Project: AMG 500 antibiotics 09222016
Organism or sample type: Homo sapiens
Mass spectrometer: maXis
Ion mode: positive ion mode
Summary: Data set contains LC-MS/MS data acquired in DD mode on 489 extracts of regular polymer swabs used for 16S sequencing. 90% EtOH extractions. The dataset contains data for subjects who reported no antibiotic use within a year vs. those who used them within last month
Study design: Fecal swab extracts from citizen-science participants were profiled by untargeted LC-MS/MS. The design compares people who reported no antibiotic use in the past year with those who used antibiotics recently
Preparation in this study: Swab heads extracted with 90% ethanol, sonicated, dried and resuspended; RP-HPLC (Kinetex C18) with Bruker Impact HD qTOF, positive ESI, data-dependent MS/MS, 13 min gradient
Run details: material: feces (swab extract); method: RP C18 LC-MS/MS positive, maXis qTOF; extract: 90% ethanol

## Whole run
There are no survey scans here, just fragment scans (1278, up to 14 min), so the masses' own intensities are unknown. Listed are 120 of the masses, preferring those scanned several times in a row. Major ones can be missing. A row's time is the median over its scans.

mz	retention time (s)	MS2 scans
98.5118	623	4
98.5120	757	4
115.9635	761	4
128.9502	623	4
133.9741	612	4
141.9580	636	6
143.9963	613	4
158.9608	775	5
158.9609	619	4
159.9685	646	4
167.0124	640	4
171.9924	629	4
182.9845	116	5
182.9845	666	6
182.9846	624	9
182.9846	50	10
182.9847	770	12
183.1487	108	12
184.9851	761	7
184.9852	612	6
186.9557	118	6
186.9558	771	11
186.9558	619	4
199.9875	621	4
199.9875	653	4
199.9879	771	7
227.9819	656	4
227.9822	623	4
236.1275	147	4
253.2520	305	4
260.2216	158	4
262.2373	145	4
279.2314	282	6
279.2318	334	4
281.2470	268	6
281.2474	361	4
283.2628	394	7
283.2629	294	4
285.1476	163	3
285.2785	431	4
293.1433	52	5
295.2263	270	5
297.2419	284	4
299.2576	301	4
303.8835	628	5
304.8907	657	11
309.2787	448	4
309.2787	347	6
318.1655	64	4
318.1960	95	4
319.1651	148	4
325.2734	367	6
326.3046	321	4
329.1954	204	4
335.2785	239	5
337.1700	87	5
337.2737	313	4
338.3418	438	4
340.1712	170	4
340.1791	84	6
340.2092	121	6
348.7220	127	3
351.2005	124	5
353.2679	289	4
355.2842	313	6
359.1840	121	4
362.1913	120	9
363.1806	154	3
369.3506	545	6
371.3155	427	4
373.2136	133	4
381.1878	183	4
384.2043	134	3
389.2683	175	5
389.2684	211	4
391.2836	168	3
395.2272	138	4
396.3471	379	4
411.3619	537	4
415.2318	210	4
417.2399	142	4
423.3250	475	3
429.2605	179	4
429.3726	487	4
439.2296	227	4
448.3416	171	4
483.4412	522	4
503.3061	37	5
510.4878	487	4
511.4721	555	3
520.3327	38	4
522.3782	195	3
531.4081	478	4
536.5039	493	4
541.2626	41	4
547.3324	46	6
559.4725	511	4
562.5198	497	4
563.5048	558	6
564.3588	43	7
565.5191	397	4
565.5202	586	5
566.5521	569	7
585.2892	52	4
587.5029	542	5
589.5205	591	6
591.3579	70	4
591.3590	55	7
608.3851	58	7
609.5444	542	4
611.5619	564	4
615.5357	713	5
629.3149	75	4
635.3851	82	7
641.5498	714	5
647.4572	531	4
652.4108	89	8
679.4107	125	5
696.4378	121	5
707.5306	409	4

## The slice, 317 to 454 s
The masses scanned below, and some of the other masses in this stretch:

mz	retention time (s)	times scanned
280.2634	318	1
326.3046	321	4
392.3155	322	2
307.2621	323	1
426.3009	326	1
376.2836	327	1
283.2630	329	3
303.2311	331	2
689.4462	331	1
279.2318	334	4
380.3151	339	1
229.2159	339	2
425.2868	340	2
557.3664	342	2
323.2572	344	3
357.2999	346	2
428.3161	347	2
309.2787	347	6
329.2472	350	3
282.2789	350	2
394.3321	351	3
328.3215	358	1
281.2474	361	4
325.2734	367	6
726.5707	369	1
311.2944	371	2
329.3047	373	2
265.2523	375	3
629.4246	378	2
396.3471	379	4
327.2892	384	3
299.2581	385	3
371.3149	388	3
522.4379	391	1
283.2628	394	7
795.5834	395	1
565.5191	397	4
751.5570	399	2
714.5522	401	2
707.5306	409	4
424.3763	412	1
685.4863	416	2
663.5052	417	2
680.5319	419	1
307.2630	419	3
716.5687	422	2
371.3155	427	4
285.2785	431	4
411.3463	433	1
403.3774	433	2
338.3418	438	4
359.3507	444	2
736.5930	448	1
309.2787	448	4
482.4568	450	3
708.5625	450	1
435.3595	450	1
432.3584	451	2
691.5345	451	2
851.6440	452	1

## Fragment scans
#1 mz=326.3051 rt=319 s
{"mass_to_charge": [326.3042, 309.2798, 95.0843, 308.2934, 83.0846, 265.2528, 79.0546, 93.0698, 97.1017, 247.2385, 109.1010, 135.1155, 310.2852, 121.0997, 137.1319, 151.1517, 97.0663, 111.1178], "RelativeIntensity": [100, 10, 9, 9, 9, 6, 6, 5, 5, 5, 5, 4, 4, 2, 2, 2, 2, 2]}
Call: The ion is C20H40NO2+. A better scan would help confirm this. (p = 0.98).
Peak formulas, by exact mass:
- 79.0546 C6H7+
- 83.0846 C6H11+
- 93.0698 C7H9+
- 95.0843 C7H11+
- 97.1017 C7H13+
- 109.1010 C8H13+
- 135.1155 C10H15+
- 137.1319 C10H17+
- 265.2528 C18H33O+ (loss of C2H7NO)
- 308.2934 C20H38NO+ (loss of H2O)
- 326.3042 C20H40NO2+ precursor

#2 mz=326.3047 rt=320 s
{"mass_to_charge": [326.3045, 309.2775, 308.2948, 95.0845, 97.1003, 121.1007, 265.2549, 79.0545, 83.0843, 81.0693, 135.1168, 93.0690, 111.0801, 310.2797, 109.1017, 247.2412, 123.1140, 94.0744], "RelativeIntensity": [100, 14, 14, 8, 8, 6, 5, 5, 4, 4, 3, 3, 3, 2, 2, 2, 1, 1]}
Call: Tentatively the lipid NAE 18:1 (C20H39NO2, [M+H]+). (p = 0.51).
Peak formulas, by exact mass:
- 79.0545 C6H7+
- 81.0693 C6H9+
- 83.0843 C6H11+
- 93.0690 C7H9+
- 95.0845 C7H11+
- 97.1003 C7H13+
- 109.1017 C8H13+
- 111.0801 C7H11O+
- 121.1007 C9H13+
- 135.1168 C10H15+
- 247.2412 C18H31+
- 308.2948 C20H38NO+ (loss of H2O)
- 309.2775 C20H37O2+ (loss of NH3)
- 326.3045 C20H40NO2+ precursor

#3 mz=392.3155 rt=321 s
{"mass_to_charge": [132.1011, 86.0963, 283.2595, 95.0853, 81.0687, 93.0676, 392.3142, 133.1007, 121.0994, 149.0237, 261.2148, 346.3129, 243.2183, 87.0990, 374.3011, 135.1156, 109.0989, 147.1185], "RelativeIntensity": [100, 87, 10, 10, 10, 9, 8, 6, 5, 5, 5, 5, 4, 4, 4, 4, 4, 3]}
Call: Likely formula C24H41NO3 ([M+H]+, ion C24H42NO3+). (p = 0.96). Likely class: Carboxylic acids and derivatives.
Peak formulas, by exact mass:
- 81.0687 C6H9+
- 86.0963 C5H12N+
- 95.0853 C7H11+
- 132.1011 C6H14NO2+
- 133.1007 C10H13+
- 149.0237 C8H5O3+
- 392.3142 C24H42NO3+ precursor

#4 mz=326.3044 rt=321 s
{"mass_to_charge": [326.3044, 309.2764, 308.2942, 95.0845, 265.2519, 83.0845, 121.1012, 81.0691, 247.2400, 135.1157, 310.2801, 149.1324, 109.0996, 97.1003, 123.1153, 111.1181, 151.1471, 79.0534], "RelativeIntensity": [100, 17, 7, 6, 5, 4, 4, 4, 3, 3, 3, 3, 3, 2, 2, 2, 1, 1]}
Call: Tentatively the lipid NAE 18:1 (C20H39NO2, [M+H]+). (p = 0.51).
Peak formulas, by exact mass:
- 79.0534 C6H7+
- 81.0691 C6H9+
- 83.0845 C6H11+
- 95.0845 C7H11+
- 97.1003 C7H13+
- 121.1012 C9H13+
- 135.1157 C10H15+
- 149.1324 C11H17+
- 151.1471 C11H19+
- 247.2400 C18H31+
- 265.2519 C18H33O+ (loss of C2H7NO)
- 308.2942 C20H38NO+ (loss of H2O)
- 309.2764 C20H37O2+ (loss of NH3)
- 326.3044 C20H40NO2+ precursor

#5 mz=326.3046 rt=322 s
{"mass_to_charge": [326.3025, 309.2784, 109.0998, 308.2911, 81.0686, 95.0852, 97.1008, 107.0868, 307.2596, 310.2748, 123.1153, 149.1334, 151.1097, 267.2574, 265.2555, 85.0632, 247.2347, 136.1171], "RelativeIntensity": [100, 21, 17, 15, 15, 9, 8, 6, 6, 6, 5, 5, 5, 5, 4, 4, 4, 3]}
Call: The ion is C20H40NO2+.

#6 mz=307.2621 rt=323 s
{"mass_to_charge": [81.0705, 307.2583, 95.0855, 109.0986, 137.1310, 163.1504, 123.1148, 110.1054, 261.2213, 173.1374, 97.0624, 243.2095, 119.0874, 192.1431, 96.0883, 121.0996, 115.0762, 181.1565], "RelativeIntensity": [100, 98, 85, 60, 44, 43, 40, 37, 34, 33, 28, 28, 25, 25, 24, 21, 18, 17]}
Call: Low-mass fragments fit 95.0855 C7H11+.

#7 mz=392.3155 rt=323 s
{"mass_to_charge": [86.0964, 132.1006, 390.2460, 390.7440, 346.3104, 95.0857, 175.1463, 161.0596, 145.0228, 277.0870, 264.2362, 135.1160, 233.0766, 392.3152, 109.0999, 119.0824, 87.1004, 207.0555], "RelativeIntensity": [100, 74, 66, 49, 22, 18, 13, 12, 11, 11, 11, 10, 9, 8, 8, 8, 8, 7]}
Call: Likely formula C24H41NO3 ([M+H]+, ion C24H42NO3+). (p = 0.88). Likely class: Carboxylic acids and derivatives.
Peak formulas, by exact mass:
- 86.0964 C5H12N+
- 95.0857 C7H11+
- 109.0999 C8H13+
- 132.1006 C6H14NO2+
- 135.1160 C10H15+
- 161.0596 C10H9O2+
- 346.3104 C23H40NO+ (loss of CH2O2)
- 392.3152 C24H42NO3+ precursor

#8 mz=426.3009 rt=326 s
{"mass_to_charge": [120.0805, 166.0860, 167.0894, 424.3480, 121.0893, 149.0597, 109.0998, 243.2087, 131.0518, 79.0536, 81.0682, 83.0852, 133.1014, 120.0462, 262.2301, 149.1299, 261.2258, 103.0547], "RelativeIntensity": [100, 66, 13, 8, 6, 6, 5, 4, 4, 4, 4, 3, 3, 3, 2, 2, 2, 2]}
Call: Likely formula C27H39NO3 ([M+H]+, ion C27H40NO3+). (p = 0.96). Likely class: Carboxylic acids and derivatives.
Peak formulas, by exact mass:
- 79.0536 C6H7+
- 120.0805 C8H10N+
- 149.0597 C9H9O2+
- 166.0860 C9H12NO2+
- 243.2087 C18H27+

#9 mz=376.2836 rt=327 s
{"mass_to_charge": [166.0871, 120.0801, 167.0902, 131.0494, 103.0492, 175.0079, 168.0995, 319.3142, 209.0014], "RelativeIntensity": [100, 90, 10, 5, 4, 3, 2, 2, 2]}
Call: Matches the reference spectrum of N-Tetradecanoylphenylalanine. Formula C23H37NO3, ion [M+H]+, structure CCCCCCCCCCCCCC(=O)NC(Cc1ccccc1)C(=O)O. Chain isomers are possible.
Peak formulas, by exact mass:
- 120.0801 C8H10N+
- 131.0494 C9H7O+

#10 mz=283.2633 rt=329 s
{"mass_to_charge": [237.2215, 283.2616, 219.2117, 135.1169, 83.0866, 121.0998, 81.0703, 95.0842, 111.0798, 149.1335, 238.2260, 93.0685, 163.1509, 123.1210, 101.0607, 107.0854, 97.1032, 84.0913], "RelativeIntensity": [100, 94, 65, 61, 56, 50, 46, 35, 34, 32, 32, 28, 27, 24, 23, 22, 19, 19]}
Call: The ion is C18H35O2+. A better scan would help confirm this.

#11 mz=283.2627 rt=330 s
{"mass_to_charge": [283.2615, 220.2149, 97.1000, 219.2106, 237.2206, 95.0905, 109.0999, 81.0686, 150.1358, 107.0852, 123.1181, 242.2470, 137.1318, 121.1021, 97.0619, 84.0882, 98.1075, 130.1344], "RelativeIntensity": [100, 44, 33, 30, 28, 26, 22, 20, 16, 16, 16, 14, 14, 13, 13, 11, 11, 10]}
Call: The ion is C18H35O2+.

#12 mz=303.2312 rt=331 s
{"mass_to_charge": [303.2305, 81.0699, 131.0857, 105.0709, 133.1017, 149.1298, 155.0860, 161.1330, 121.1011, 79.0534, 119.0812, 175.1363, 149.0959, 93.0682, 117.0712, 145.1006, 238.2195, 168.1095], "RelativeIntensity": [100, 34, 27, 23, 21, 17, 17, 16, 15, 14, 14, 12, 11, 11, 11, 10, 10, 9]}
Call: The ion is C20H31O2+.

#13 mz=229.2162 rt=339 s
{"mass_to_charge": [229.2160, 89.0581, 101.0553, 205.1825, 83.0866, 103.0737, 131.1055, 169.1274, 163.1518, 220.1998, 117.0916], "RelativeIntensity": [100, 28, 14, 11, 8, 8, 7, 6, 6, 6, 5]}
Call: Likely formula C14H28O2 ([M+H]+, ion C14H29O2+).

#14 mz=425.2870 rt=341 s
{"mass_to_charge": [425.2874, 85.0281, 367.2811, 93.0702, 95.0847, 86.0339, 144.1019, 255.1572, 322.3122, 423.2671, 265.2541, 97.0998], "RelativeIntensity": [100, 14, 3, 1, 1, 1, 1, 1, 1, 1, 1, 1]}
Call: Best ion formula, uncertain: C22H42NaO6+. This ion alone may not settle the call. (p = 0.53).
Peak formulas, by exact mass:
- 85.0281 C4H5O2+
- 93.0702 C7H9+
- 95.0847 C7H11+
- 255.1572 C14H23O4+
- 367.2811 C20H40NaO4+ (loss of C2H2O2)
- 425.2874 C22H42NaO6+ precursor

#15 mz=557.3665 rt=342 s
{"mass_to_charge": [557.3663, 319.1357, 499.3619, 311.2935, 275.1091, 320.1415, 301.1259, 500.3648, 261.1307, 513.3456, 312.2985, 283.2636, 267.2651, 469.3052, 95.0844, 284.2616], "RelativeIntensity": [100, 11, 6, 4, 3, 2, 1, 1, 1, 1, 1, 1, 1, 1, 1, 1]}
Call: Likely CCCCCCCCCCCCCCCC(=O)OCCOCCOCCOCCOCCOCC(=O)O or a close isomer (C28H54O9, [M+Na]+). (p = 0.73). Likely class: Carboxylic acids and derivatives.
Peak formulas, by exact mass:
- 95.0844 C7H11+
- 261.1307 C10H22NaO6+
- 275.1091 C10H20NaO7+
- 311.2935 C20H39O2+
- 319.1357 C12H24NaO8+
- 499.3619 C28H51O7+
- 557.3663 C28H54NaO9+ precursor

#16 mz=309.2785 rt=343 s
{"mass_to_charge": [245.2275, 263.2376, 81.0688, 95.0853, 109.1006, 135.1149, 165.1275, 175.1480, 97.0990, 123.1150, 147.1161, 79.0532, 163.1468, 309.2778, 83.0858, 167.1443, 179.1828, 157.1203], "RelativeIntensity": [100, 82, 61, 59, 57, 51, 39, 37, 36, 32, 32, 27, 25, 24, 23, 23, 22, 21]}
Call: The ion is C20H37O2+. A better scan would help confirm this.

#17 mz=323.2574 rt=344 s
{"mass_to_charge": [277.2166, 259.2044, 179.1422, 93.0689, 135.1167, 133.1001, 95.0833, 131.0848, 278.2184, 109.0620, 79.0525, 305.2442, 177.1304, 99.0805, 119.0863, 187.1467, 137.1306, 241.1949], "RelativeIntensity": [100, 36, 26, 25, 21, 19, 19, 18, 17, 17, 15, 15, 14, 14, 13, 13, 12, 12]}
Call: Likely formula C20H34O3 ([M+H]+, ion C20H35O3+).

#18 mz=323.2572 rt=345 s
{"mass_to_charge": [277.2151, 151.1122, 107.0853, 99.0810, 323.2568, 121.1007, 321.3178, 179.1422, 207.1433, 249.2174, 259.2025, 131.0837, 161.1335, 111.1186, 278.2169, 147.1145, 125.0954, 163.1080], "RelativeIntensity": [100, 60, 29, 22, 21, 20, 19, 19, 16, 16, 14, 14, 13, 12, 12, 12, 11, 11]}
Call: Likely formula C20H34O3 ([M+H]+, ion C20H35O3+). (p = 0.80).
Peak formulas, by exact mass:
- 99.0810 C6H11O+
- 107.0853 C8H11+
- 121.1007 C9H13+
- 125.0954 C8H13O+
- 151.1122 C10H15O+
- 179.1422 C12H19O+
- 277.2151 C18H29O2+ (loss of C2H6O)
- 323.2568 C20H35O3+ precursor

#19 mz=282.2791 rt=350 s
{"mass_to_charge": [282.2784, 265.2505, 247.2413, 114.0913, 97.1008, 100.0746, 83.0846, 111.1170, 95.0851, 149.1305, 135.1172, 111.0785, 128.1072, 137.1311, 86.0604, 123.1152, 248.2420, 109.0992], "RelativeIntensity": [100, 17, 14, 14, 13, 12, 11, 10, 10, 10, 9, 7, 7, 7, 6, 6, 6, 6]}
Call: Tentatively the lipid FA 18:1 amide (C18H35NO, [M+H]+). (p = 0.50).
Peak formulas, by exact mass:
- 83.0846 C6H11+
- 86.0604 C4H8NO+
- 95.0851 C7H11+
- 97.1008 C7H13+
- 100.0746 C5H10NO+
- 111.1170 C8H15+
- 114.0913 C6H12NO+
- 128.1072 C7H14NO+
- 135.1172 C10H15+
- 137.1311 C10H17+
- 247.2413 C18H31+ (loss of H2O + NH3)
- 265.2505 C18H33O+ (loss of NH3)
- 282.2784 C18H36NO+ precursor

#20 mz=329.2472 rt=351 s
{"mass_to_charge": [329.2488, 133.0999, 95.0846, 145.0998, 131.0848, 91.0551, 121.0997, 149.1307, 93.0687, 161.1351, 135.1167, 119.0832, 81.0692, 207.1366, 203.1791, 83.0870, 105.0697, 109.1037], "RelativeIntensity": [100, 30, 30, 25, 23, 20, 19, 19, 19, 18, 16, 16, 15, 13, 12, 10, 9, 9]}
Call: Low-mass fragments fit 135.1167 C10H15+, 131.0848 C10H11+, 105.0697 C8H9+, 95.0846 C7H11+, 81.0692 C6H9+.

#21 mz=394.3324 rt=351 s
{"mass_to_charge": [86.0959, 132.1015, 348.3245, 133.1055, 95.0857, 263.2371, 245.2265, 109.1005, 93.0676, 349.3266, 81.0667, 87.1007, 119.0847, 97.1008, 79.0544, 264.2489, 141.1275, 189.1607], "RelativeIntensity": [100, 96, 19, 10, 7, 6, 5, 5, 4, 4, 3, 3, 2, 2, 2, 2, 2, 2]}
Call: Tentatively the lipid FA 18:2 amide of leucine (C24H43NO3, [M+H]+). (p = 0.64).
Peak formulas, by exact mass:
- 86.0959 C5H12N+
- 95.0857 C7H11+
- 109.1005 C8H13+
- 132.1015 C6H14NO2+
- 245.2265 C18H29+
- 263.2371 C18H31O+
- 348.3245 C23H42NO+ (loss of CH2O2)

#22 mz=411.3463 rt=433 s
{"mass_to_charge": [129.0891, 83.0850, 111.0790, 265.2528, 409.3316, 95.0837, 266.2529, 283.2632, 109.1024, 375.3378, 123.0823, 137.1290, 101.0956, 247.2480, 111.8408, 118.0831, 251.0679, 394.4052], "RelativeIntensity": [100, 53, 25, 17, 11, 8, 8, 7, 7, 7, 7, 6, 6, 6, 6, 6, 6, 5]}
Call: Likely formula C25H46O4 ([M+H]+, ion C25H47O4+).

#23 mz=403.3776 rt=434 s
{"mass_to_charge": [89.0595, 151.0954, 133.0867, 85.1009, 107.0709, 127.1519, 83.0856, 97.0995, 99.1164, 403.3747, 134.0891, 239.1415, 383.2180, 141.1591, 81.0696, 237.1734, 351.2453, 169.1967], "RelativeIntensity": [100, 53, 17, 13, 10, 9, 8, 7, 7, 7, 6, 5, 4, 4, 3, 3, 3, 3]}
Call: Likely formula C24H50O4 ([M+H]+, ion C24H51O4+). A better scan would help confirm this. (p = 0.78).
Peak formulas, by exact mass:
- 83.0856 C6H11+
- 85.1009 C6H13+
- 99.1164 C7H15+
- 151.0954 C6H15O4+
- 403.3747 C24H51O4+ precursor
Structure candidates for C24H50O4 [M+H]+, most likely first:
- 2-[2-(2-octadecoxyethoxy)ethoxy]ethanol, CCCCCCCCCCCCCCCCCCOCCOCCOCCO: 0.31
- CCCCCCCCCCCC(OCCOCCOCCO)C(C)CC(C)C: 0.04
- 1-[2-[2-(2-nonoxyethoxy)ethoxy]ethoxy]nonane, CCCCCCCCCOCCOCCOCCOCCCCCCCCC: 0.03
- something else: 0.62

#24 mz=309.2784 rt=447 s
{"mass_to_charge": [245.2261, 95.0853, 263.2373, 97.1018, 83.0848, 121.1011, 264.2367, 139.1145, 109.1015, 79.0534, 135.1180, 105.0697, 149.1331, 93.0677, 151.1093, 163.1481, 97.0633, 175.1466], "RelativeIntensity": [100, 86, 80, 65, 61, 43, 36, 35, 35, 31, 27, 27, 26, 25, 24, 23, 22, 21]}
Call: The ion is C20H37O2+. A better scan would help confirm this. (p = 0.97).
Peak formulas, by exact mass:
- 79.0534 C6H7+
- 83.0848 C6H11+
- 95.0853 C7H11+
- 97.1018 C7H13+
- 105.0697 C8H9+
- 109.1015 C8H13+
- 121.1011 C9H13+
- 163.1481 C12H19+
- 245.2261 C18H29+

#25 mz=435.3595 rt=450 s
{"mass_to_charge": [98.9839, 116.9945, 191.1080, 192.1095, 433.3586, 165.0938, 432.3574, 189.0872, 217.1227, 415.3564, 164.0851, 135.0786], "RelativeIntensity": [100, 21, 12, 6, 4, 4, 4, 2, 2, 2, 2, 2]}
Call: [M+H]+ of C24H51O4P; a weak lead is Tris(2-ethylhexyl)phosphate, CCCCC(CC)COP(=O)(OCC(CC)CCCC)OCC(CC)CCCC or something close to it. (p = 0.59). Likely class: Organic phosphoric acids and derivatives. A better scan would help confirm this.
Peak formulas, by exact mass:
- 98.9839 H4O4P+
Structure candidates for C24H51O4P [M+H]+, most likely first:
- Tris(2-ethylhexyl)phosphate, CCCCC(CC)COP(=O)(OCC(CC)CCCC)OCC(CC)CCCC: 0.35
- trioctyl phosphate, CCCCCCCCOP(=O)(OCCCCCCCC)OCCCCCCCC: 0.03
- didodecyl hydrogen phosphate, CCCCCCCCCCCCOP(=O)(O)OCCCCCCCCCCCC: 0.03
- something else: 0.59

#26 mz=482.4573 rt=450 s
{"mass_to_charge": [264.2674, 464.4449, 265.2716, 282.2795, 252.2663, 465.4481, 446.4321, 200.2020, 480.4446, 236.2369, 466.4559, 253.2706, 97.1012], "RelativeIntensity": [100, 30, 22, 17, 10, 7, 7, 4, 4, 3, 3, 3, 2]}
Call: Cer 18:1;O2/12:0, C30H59NO3, [M+H]+; ceramide by its class-specific fragments. Double-bond positions are not determined.
Peak formulas, by exact mass:
- 264.2674 C18H34N+
- 446.4321 C30H56NO+ (loss of 2 H2O)
- 464.4449 C30H58NO2+ (loss of H2O)

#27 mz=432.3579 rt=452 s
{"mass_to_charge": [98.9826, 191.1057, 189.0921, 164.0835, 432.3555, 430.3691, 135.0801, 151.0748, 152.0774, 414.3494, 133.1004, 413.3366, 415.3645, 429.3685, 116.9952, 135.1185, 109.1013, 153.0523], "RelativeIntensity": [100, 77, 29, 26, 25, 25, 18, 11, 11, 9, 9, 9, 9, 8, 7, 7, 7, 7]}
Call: Low-mass fragments fit 135.0801 C9H11O+, 133.1004 C10H13+, 109.1013 C8H13+.

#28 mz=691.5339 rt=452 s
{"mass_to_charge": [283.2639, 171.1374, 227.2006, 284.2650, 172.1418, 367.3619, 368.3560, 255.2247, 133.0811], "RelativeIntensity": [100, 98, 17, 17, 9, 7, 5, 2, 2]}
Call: Best ion formula, uncertain: C38H75O10+. This ion alone may not settle the call.

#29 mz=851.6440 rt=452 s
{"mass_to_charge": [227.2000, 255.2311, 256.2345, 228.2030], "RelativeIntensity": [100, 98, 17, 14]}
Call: Best ion formula, uncertain: C46H91O13+. This ion alone may not settle the call. (p = 0.53).
Peak formulas, by exact mass:
- 227.2000 C14H27O2+
- 255.2311 C16H31O2+

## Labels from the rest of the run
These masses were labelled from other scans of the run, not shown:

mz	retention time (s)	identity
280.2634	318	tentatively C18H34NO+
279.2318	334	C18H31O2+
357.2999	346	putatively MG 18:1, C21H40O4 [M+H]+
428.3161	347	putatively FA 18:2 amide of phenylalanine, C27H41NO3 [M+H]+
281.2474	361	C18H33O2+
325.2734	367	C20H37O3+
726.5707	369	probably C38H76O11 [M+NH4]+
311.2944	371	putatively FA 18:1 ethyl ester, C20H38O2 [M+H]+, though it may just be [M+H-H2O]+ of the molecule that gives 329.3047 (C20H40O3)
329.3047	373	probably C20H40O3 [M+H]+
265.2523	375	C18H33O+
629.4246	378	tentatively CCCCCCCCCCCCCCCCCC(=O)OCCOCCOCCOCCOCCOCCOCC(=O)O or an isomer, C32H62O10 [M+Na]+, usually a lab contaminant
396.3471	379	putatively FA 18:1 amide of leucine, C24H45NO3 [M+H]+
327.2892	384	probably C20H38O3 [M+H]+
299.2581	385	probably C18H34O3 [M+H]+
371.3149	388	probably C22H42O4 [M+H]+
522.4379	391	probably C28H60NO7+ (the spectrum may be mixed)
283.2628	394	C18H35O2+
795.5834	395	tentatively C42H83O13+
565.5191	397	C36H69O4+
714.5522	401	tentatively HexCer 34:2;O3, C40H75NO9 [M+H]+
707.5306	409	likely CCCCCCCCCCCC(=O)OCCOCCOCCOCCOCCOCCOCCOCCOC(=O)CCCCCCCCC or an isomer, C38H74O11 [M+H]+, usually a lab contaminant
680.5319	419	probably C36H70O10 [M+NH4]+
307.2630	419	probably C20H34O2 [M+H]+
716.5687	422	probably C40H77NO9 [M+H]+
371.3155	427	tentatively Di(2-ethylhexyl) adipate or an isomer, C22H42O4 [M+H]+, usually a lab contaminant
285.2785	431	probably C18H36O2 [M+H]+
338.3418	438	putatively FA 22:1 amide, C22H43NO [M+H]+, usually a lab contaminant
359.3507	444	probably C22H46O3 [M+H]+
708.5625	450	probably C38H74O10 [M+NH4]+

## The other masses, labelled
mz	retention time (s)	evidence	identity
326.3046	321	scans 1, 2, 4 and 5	tentatively NAE 18:1, C20H39NO2 [M+H]+
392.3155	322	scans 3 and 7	probably C24H41NO3 [M+H]+
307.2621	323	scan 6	unlabelled
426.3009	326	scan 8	probably C27H39NO3 [M+H]+
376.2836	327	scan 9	putatively N-Tetradecanoylphenylalanine or an isomer, C23H37NO3 [M+H]+
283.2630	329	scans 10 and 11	probably C18H35O2+
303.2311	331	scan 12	probably C20H31O2+
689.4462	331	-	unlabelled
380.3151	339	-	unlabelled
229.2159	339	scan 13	probably C14H28O2 [M+H]+
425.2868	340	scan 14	tentatively C22H42NaO6+
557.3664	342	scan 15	likely CCCCCCCCCCCCCCCC(=O)OCCOCCOCCOCCOCCOCC(=O)O or an isomer, C28H54O9 [M+Na]+, usually a lab contaminant
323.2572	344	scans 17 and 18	probably C20H34O3 [M+H]+
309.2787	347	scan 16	probably C20H37O2+
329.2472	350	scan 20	unlabelled
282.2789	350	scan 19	tentatively FA 18:1 amide, C18H35NO [M+H]+, usually a lab contaminant
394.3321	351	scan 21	tentatively FA 18:2 amide of leucine, C24H43NO3 [M+H]+
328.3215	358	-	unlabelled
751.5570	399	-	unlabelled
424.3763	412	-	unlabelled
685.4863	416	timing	probably [M+Na]+ of the molecule that gives 680.5319 (C36H70O10)
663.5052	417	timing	probably [M+H]+ of the molecule that gives 680.5319 (C36H70O10)
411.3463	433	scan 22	probably C25H46O4 [M+H]+
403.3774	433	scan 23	probably C24H50O4 [M+H]+
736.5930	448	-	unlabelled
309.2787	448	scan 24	probably C20H37O2+
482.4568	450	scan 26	Cer 18:1;O2/12:0, C30H59NO3 [M+H]+
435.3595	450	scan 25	tentatively Tris(2-ethylhexyl)phosphate or an isomer, C24H51O4P [M+H]+, usually a lab contaminant
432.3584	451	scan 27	unlabelled
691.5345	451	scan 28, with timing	probably [M+H]+ of the molecule that gives 708.5625 (C38H74O10)
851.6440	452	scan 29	tentatively C46H91O13+

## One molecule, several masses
- At 419 s, 3 masses probably come from one molecule, C36H70O10: 680.5319 [M+NH4]+, 663.5052 [M+H]+ and 685.4863 [M+Na]+.
- At 450 s, 2 masses probably come from one molecule, C38H74O10: 708.5625 [M+NH4]+ and 691.5345 [M+H]+.